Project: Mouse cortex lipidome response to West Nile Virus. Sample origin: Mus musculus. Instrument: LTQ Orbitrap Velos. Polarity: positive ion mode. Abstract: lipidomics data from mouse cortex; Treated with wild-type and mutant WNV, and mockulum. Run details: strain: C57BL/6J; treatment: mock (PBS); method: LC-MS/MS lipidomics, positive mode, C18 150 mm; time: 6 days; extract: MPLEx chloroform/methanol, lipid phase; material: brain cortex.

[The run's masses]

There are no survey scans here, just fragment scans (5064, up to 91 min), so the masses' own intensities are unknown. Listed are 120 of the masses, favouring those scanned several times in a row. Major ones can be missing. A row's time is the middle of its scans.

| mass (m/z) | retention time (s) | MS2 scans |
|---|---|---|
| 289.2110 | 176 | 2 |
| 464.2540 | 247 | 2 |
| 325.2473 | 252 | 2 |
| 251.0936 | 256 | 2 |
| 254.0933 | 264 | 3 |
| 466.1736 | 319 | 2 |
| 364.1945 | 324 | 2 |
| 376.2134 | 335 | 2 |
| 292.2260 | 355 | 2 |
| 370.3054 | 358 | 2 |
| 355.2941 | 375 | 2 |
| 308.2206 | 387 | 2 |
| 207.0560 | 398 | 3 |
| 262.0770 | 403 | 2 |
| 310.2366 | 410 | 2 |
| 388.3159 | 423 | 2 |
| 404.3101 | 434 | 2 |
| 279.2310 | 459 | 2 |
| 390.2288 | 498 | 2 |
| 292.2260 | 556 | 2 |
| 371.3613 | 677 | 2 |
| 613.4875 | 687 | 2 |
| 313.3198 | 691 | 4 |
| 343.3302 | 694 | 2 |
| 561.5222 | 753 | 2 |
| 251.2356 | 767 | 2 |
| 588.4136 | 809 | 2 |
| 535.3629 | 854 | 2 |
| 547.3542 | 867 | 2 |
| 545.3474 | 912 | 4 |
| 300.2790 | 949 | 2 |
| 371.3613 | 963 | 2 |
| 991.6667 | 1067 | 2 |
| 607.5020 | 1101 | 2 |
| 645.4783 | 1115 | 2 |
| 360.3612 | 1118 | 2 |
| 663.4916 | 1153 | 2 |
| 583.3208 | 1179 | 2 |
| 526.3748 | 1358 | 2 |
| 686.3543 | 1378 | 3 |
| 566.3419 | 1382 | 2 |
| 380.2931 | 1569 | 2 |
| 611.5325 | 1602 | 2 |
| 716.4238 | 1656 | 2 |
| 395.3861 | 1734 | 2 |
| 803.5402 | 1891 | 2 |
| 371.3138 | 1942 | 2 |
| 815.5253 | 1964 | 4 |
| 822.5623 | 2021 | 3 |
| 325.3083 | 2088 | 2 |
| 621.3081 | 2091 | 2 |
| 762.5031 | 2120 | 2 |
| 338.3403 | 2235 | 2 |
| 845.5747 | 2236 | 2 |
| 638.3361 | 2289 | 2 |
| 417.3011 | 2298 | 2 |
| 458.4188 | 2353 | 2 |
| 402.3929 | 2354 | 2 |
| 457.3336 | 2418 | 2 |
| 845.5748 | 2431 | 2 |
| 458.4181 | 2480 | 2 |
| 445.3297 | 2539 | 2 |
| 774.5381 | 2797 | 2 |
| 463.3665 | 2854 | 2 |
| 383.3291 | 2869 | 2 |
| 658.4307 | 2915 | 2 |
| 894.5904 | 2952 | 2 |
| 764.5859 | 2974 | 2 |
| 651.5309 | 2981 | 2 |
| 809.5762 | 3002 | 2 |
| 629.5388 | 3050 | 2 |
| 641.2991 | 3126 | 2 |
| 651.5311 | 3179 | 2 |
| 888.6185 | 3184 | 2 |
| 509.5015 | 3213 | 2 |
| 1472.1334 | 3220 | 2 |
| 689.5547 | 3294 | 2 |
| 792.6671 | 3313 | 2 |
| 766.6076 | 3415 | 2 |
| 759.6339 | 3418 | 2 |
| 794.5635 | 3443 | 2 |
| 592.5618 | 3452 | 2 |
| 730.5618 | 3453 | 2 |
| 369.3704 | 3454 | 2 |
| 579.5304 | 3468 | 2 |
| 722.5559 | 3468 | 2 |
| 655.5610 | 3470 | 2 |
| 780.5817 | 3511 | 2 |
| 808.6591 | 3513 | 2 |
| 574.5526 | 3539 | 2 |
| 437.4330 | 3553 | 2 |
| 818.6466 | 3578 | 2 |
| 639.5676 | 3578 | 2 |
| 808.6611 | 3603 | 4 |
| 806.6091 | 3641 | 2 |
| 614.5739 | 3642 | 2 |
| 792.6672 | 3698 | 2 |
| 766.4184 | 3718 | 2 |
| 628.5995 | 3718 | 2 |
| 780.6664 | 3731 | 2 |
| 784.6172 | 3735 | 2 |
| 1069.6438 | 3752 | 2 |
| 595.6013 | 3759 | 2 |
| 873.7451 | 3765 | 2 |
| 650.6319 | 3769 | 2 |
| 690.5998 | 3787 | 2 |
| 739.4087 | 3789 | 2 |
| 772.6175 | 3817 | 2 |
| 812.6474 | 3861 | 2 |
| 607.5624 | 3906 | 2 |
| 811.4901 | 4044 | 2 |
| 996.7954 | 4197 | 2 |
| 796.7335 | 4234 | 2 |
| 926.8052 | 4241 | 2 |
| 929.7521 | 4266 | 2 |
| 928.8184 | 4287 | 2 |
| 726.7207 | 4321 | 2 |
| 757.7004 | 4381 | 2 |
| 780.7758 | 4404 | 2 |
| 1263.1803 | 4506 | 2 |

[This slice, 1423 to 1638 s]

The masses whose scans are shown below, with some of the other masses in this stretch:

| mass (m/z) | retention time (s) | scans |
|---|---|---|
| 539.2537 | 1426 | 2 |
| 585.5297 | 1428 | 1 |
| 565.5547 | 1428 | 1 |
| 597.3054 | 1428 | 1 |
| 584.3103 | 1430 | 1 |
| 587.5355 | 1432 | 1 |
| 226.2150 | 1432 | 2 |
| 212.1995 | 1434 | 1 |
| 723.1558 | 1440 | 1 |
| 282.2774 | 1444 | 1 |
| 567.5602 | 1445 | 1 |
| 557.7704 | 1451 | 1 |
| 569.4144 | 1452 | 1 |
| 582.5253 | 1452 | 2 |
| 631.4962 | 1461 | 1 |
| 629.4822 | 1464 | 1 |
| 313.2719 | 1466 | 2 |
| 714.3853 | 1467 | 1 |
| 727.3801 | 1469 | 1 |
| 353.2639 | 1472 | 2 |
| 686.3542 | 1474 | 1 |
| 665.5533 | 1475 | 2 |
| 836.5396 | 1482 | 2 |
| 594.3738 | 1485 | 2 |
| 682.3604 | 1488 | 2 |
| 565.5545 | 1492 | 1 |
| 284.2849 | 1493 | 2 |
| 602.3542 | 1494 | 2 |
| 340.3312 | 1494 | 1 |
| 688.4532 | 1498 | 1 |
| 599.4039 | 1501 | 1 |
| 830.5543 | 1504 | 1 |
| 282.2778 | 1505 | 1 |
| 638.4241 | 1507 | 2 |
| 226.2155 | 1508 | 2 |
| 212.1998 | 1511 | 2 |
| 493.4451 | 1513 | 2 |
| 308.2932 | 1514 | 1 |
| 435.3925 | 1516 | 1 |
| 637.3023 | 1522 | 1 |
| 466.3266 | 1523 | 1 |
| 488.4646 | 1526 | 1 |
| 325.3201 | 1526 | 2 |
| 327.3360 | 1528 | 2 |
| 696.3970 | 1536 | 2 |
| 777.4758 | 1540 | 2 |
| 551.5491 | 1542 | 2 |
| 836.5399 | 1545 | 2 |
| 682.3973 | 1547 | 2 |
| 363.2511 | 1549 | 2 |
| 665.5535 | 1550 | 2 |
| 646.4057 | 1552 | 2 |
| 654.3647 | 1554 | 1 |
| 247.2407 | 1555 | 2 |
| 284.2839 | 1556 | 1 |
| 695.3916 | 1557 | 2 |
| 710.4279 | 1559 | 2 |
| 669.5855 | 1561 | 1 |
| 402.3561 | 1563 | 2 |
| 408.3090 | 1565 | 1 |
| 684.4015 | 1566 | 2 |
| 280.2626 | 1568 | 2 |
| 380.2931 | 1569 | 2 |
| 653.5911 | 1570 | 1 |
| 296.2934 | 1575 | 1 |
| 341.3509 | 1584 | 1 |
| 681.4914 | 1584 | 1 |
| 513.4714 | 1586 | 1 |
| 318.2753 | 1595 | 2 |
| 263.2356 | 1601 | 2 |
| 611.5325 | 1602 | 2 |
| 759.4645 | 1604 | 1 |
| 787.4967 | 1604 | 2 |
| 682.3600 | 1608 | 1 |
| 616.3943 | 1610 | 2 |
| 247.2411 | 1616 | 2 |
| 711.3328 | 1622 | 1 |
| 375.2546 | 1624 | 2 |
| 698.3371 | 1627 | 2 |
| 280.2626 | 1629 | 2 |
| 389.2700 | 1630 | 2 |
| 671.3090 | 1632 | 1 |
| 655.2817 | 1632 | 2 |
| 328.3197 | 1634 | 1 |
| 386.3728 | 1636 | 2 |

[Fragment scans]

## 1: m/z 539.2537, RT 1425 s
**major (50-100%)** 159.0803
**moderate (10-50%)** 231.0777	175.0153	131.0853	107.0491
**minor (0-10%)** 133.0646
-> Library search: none. Tentative formulas, best first: C31H40O6P+ 0.33. Fragments with one fitting formula: 131.0853 C10H11+, 107.0491 C7H7O+.

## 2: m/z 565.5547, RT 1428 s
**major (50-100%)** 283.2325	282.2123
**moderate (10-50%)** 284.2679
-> Ion formula probably C36H71N2O2+. What was isolated is the M+2 isotope of that ion.

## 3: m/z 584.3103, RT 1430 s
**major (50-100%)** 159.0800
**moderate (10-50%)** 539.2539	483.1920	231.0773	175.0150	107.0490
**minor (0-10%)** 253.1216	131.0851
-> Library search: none. Tentative formulas, best first: C33H47NO6P+ 0.48. Precursor loses C2H7N to 539.2539. Fragments with one fitting formula: 107.0490 C7H7O+.

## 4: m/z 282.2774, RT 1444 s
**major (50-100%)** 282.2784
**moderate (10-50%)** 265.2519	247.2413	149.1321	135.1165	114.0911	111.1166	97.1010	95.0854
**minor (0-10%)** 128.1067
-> A weak lead: FA 18:1 amide, C18H35NO, [M+H]+.

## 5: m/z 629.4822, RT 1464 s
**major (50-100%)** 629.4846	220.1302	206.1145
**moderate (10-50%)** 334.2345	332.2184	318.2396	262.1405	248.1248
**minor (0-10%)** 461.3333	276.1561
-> Peaks explained: 220.1302 C11H19NNaO2+, 206.1145 C10H17NNaO2+. C36H66N2NaO5+; most likely C36H66N2O5 as [M+Na]+. No structure assigned.

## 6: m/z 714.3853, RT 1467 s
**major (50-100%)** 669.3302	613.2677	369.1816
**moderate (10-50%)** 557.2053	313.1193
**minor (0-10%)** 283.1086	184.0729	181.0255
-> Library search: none. Tentative formulas, best first: C30H61NNaO16+ 0.14. Precursor loses C2H7N to 669.3302.

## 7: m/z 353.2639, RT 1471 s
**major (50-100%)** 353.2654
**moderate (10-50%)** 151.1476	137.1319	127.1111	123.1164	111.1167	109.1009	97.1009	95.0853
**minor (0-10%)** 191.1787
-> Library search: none. Formula: undetermined. Fragments with one fitting formula: 151.1476 C11H19+, 123.1164 C9H15+, 111.1167 C8H15+, 109.1009 C8H13+, 97.1009 C7H13+.

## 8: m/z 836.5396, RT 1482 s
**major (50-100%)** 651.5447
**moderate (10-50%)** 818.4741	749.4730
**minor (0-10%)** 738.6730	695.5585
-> Ion formula C46H79NO10P+; adduct and structure open. Likely class: Glycerophospholipids. This scan alone may not settle the call.

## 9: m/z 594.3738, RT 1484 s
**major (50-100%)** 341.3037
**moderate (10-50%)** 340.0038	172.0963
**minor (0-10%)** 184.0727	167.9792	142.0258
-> Assigned product ions: 341.3037 C21H41O3+, 184.0727 C5H15NO4P+, 172.0963 C8H14NO3+. A weak lead: PE 24:1;O, C29H56NO9P, [M+H]+.

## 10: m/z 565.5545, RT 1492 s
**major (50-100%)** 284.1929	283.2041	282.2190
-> Ion formula probably C36H71N2O2+. What was isolated is the M+2 isotope of that ion.

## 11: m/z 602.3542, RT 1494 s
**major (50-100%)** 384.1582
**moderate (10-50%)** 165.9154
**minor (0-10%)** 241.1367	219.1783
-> Ion formula C34H49N3NaO5+; adduct and structure open. This scan alone may not settle the call.

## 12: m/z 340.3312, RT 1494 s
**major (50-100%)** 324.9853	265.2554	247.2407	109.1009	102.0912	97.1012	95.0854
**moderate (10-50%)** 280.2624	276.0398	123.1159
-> Ion formula probably C20H42N3O+. This scan alone may not settle the call.

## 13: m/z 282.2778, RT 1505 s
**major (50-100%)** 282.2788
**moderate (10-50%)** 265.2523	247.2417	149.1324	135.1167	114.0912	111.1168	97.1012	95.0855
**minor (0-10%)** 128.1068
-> Fragment formulas: 265.2523 C18H33O+, 247.2417 C18H31+. A weak lead: FA 18:1 amide, C18H35NO, [M+H]+.

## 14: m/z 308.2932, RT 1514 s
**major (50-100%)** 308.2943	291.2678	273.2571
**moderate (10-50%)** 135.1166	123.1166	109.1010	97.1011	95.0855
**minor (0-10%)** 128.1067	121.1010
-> Fragments: 291.2678 C20H35O+, 273.2571 C20H33+, 123.1166 C9H15+, 109.1010 C8H13+, 97.1011 C7H13+, 95.0855 C7H11+. Likely the lipid FA 20:2 amide (C20H37NO, [M+H]+).

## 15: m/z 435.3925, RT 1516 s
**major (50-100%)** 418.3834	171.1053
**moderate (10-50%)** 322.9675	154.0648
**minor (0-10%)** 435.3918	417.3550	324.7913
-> Ion formula C27H51N2O2+; adduct and structure open. This scan alone may not settle the call.

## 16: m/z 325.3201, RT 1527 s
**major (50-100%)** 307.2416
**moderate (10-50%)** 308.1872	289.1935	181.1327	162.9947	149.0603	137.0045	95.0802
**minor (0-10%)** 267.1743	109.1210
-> Ion formula C20H41N2O+; adduct and structure open. This scan alone may not settle the call. Much of the strong signal is not assigned to this ion.

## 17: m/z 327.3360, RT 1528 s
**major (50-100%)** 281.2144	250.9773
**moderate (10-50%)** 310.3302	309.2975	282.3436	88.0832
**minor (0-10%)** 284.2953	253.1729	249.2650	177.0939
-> Ion formula probably C20H43N2O+. This scan alone may not settle the call. Much of the strong signal is not assigned to this ion.

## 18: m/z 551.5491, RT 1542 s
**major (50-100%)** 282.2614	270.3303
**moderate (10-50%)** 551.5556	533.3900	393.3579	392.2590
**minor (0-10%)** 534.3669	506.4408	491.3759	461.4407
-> Ion formula probably C35H71N2O2+. This scan alone may not settle the call. Much of the strong signal is not assigned to this ion.

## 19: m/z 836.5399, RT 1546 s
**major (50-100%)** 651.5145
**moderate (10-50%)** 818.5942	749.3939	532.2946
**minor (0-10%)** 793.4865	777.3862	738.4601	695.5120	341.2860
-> C46H79NO10P+; most likely C46H78NO10P as [M+H]+. No structure assigned. Likely class: Glycerophospholipids. This scan alone may not settle the call.

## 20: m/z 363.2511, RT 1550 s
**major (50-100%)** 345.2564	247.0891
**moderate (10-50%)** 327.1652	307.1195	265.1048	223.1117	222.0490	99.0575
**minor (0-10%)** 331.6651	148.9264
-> Ion formula C22H35O4+; adduct and structure open. This scan alone may not settle the call. Much of the strong signal is not assigned to this ion.

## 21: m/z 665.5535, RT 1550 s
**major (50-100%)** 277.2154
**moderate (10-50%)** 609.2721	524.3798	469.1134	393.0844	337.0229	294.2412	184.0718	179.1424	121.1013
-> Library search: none. Formula: undetermined. Fragments with one fitting formula: 121.1013 C9H13+.

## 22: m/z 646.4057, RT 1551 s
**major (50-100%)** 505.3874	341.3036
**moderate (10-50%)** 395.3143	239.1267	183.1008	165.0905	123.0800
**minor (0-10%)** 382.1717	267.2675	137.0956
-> Fragment formulas: 505.3874 C31H53O5+, 395.3143 C24H43O4+, 341.3036 C21H41O3+, 239.1267 C13H19O4+, 183.1008 C10H15O3+, 165.0905 C10H13O2+. Ion formula probably C33H61NO9P+.

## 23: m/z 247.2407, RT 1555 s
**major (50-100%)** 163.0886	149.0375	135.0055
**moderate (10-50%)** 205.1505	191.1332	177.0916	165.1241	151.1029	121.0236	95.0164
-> Ion formula C18H31+; adduct and structure open. This scan alone may not settle the call. Much of the strong signal is not assigned to this ion.

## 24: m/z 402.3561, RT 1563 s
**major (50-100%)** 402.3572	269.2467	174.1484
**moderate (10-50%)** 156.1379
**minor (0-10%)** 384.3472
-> Fragment formulas: 384.3472 C23H46NO3+, 269.2467 C17H33O2+, 174.1484 C9H20NO2+, 156.1379 C9H18NO+. C23H48NO4+; most likely C23H47NO4 as [M+H]+. No structure assigned.

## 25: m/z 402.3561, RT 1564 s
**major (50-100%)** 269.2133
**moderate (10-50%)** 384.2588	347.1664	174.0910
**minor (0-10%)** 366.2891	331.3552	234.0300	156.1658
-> Ion formula C23H48NO4+; adduct and structure open. This scan alone may not settle the call. Much of the strong signal is not assigned to this ion.

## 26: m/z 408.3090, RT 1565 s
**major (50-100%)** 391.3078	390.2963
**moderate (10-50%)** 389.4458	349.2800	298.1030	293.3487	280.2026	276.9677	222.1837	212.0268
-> Ion formula probably C24H42NO4+.

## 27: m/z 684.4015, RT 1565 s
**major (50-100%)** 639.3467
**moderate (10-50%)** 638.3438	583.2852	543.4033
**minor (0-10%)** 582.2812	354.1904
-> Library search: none. Tentative formulas, best first: C37H59NNaO9+ 0.12. Precursor loses C2H7N to 639.3467.

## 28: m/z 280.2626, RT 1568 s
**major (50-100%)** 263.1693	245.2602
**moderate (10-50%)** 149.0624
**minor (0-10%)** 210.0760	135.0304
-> Ion formula C18H34NO+; adduct and structure open. This scan alone may not settle the call. Much of the strong signal is not assigned to this ion.

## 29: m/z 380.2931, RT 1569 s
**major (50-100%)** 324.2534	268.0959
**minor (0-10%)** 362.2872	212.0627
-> Ion formula C26H38NO+; adduct and structure open. This scan alone may not settle the call. Much of the strong signal is not assigned to this ion.

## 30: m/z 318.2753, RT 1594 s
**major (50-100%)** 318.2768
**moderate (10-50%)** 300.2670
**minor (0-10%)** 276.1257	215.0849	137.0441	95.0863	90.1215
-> Ion formula probably C19H37NNaO+. This scan alone may not settle the call.

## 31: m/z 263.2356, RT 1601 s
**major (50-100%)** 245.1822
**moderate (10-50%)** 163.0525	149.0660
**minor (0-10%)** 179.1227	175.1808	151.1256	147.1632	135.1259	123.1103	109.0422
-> Ion formula C18H31O+; adduct and structure open. This scan alone may not settle the call. Much of the strong signal is not assigned to this ion.

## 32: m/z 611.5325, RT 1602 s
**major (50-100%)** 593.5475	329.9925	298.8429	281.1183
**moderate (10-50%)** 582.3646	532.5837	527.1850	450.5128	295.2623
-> Reads as siloxane background ion. This scan alone may not settle the call.

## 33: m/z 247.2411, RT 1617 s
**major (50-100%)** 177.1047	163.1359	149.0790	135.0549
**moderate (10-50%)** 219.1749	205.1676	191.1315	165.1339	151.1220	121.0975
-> Ion formula C18H31+; adduct and structure open. This scan alone may not settle the call. Much of the strong signal is not assigned to this ion.

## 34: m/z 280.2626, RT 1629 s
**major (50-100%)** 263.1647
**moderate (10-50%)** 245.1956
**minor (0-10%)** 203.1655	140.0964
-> Ion formula C18H34NO+; adduct and structure open. This scan alone may not settle the call. Much of the strong signal is not assigned to this ion.

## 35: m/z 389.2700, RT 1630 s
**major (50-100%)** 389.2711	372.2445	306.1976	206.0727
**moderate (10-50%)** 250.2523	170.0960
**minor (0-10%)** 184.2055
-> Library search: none. Tentative formulas, best first: C24H38ClN2+ 0.46. Precursor loses NH3 to 372.2445. Fragments with one fitting formula: 170.0960 C12H12N+.

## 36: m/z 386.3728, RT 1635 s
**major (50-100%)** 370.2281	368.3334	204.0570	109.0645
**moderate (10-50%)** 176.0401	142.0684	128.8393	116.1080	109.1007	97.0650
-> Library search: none. Formula: undetermined. Fragments with one fitting formula: 109.1007 C8H13+, 109.0645 C7H9O+, 97.0650 C6H9O+.

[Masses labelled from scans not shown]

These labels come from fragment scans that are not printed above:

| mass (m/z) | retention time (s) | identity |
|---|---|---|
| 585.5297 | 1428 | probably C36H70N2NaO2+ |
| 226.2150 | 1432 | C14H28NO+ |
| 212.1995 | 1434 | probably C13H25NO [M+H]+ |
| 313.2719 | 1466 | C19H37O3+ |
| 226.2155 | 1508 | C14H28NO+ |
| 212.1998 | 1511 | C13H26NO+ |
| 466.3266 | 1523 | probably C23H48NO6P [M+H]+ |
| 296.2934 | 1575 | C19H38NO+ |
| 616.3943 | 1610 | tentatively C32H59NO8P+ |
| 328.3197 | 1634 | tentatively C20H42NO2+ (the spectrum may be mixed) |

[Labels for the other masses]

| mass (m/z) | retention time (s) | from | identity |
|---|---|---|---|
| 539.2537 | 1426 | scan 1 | unknown |
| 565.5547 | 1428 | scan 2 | perhaps an isotope peak of C36H71N2O2+ |
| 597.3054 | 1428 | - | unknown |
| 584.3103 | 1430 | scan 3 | unknown |
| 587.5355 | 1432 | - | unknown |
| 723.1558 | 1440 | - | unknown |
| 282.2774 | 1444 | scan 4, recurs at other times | tentatively FA 18:1 amide, C18H35NO [M+H]+, usually a lab contaminant (perhaps background, or a peak's tail) |
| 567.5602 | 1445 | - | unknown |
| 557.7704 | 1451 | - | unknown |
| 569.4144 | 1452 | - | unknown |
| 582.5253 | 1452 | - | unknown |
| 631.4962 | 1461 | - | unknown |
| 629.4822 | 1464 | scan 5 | probably C36H66N2O5 [M+Na]+ |
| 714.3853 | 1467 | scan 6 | unknown |
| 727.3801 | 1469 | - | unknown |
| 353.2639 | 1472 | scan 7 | unknown |
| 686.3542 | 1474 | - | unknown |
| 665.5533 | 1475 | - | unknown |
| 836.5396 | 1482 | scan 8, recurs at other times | probably C46H79NO10P+ (perhaps background, or a peak's tail) |
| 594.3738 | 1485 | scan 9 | tentatively PE 24:1;O, C29H56NO9P [M+H]+ |
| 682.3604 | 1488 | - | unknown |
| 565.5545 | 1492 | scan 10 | perhaps an isotope peak of C36H71N2O2+ |
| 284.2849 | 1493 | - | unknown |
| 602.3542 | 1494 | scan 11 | probably C34H49N3NaO5+ |
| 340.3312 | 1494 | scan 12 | tentatively C20H42N3O+ |
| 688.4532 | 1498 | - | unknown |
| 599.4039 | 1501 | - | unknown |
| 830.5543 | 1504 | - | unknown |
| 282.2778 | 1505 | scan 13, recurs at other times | tentatively FA 18:1 amide, C18H35NO [M+H]+, usually a lab contaminant (perhaps background, or a peak's tail) |
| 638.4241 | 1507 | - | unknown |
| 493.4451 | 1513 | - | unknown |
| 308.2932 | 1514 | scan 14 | likely FA 20:2 amide, C20H37NO [M+H]+ |
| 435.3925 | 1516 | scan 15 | probably C27H51N2O2+ |
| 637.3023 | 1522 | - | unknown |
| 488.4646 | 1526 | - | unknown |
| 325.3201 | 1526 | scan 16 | probably C20H41N2O+ (the spectrum may be mixed) |
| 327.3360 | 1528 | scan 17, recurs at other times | tentatively C20H43N2O+ (the spectrum may be mixed) (perhaps background, or a peak's tail) |
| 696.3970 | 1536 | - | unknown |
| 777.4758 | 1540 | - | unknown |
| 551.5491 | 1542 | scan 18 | tentatively C35H71N2O2+ (the spectrum may be mixed) |
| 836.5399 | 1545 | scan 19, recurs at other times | probably C46H78NO10P [M+H]+ (perhaps background, or a peak's tail) |
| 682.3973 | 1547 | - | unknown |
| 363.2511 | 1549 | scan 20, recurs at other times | probably C22H35O4+ (the spectrum may be mixed) (perhaps background, or a peak's tail) |
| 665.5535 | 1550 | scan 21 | unknown |
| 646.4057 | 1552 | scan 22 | tentatively C33H61NO9P+ |
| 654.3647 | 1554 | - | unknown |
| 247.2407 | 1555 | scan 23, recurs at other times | probably C18H31+ (the spectrum may be mixed) (perhaps background, or a peak's tail) |
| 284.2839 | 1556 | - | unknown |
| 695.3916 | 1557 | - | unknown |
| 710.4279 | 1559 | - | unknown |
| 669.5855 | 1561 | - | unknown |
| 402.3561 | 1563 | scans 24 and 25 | probably C23H47NO4 [M+H]+ |
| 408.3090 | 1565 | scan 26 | tentatively C24H42NO4+ |
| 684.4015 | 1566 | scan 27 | unknown |
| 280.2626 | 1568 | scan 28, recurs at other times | probably C18H34NO+ (the spectrum may be mixed) (perhaps background, or a peak's tail) |
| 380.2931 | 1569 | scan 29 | probably C26H38NO+ (the spectrum may be mixed) |
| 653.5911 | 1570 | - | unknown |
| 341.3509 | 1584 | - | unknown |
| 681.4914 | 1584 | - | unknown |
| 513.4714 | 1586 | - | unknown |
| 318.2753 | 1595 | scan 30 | tentatively C19H37NNaO+ |
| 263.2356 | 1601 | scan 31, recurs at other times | probably C18H31O+ (the spectrum may be mixed) (perhaps background, or a peak's tail) |
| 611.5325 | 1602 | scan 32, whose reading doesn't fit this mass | unknown |
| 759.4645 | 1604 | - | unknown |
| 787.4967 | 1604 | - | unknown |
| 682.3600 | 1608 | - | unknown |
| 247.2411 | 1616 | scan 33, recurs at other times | probably C18H31+ (the spectrum may be mixed) (perhaps background, or a peak's tail) |
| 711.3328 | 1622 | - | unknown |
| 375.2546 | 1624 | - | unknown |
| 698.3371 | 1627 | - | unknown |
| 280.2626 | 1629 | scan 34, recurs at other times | probably C18H34NO+ (the spectrum may be mixed) (perhaps background, or a peak's tail) |
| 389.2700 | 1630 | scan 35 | unknown |
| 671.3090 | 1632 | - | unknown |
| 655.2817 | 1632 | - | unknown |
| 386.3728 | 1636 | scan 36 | unknown |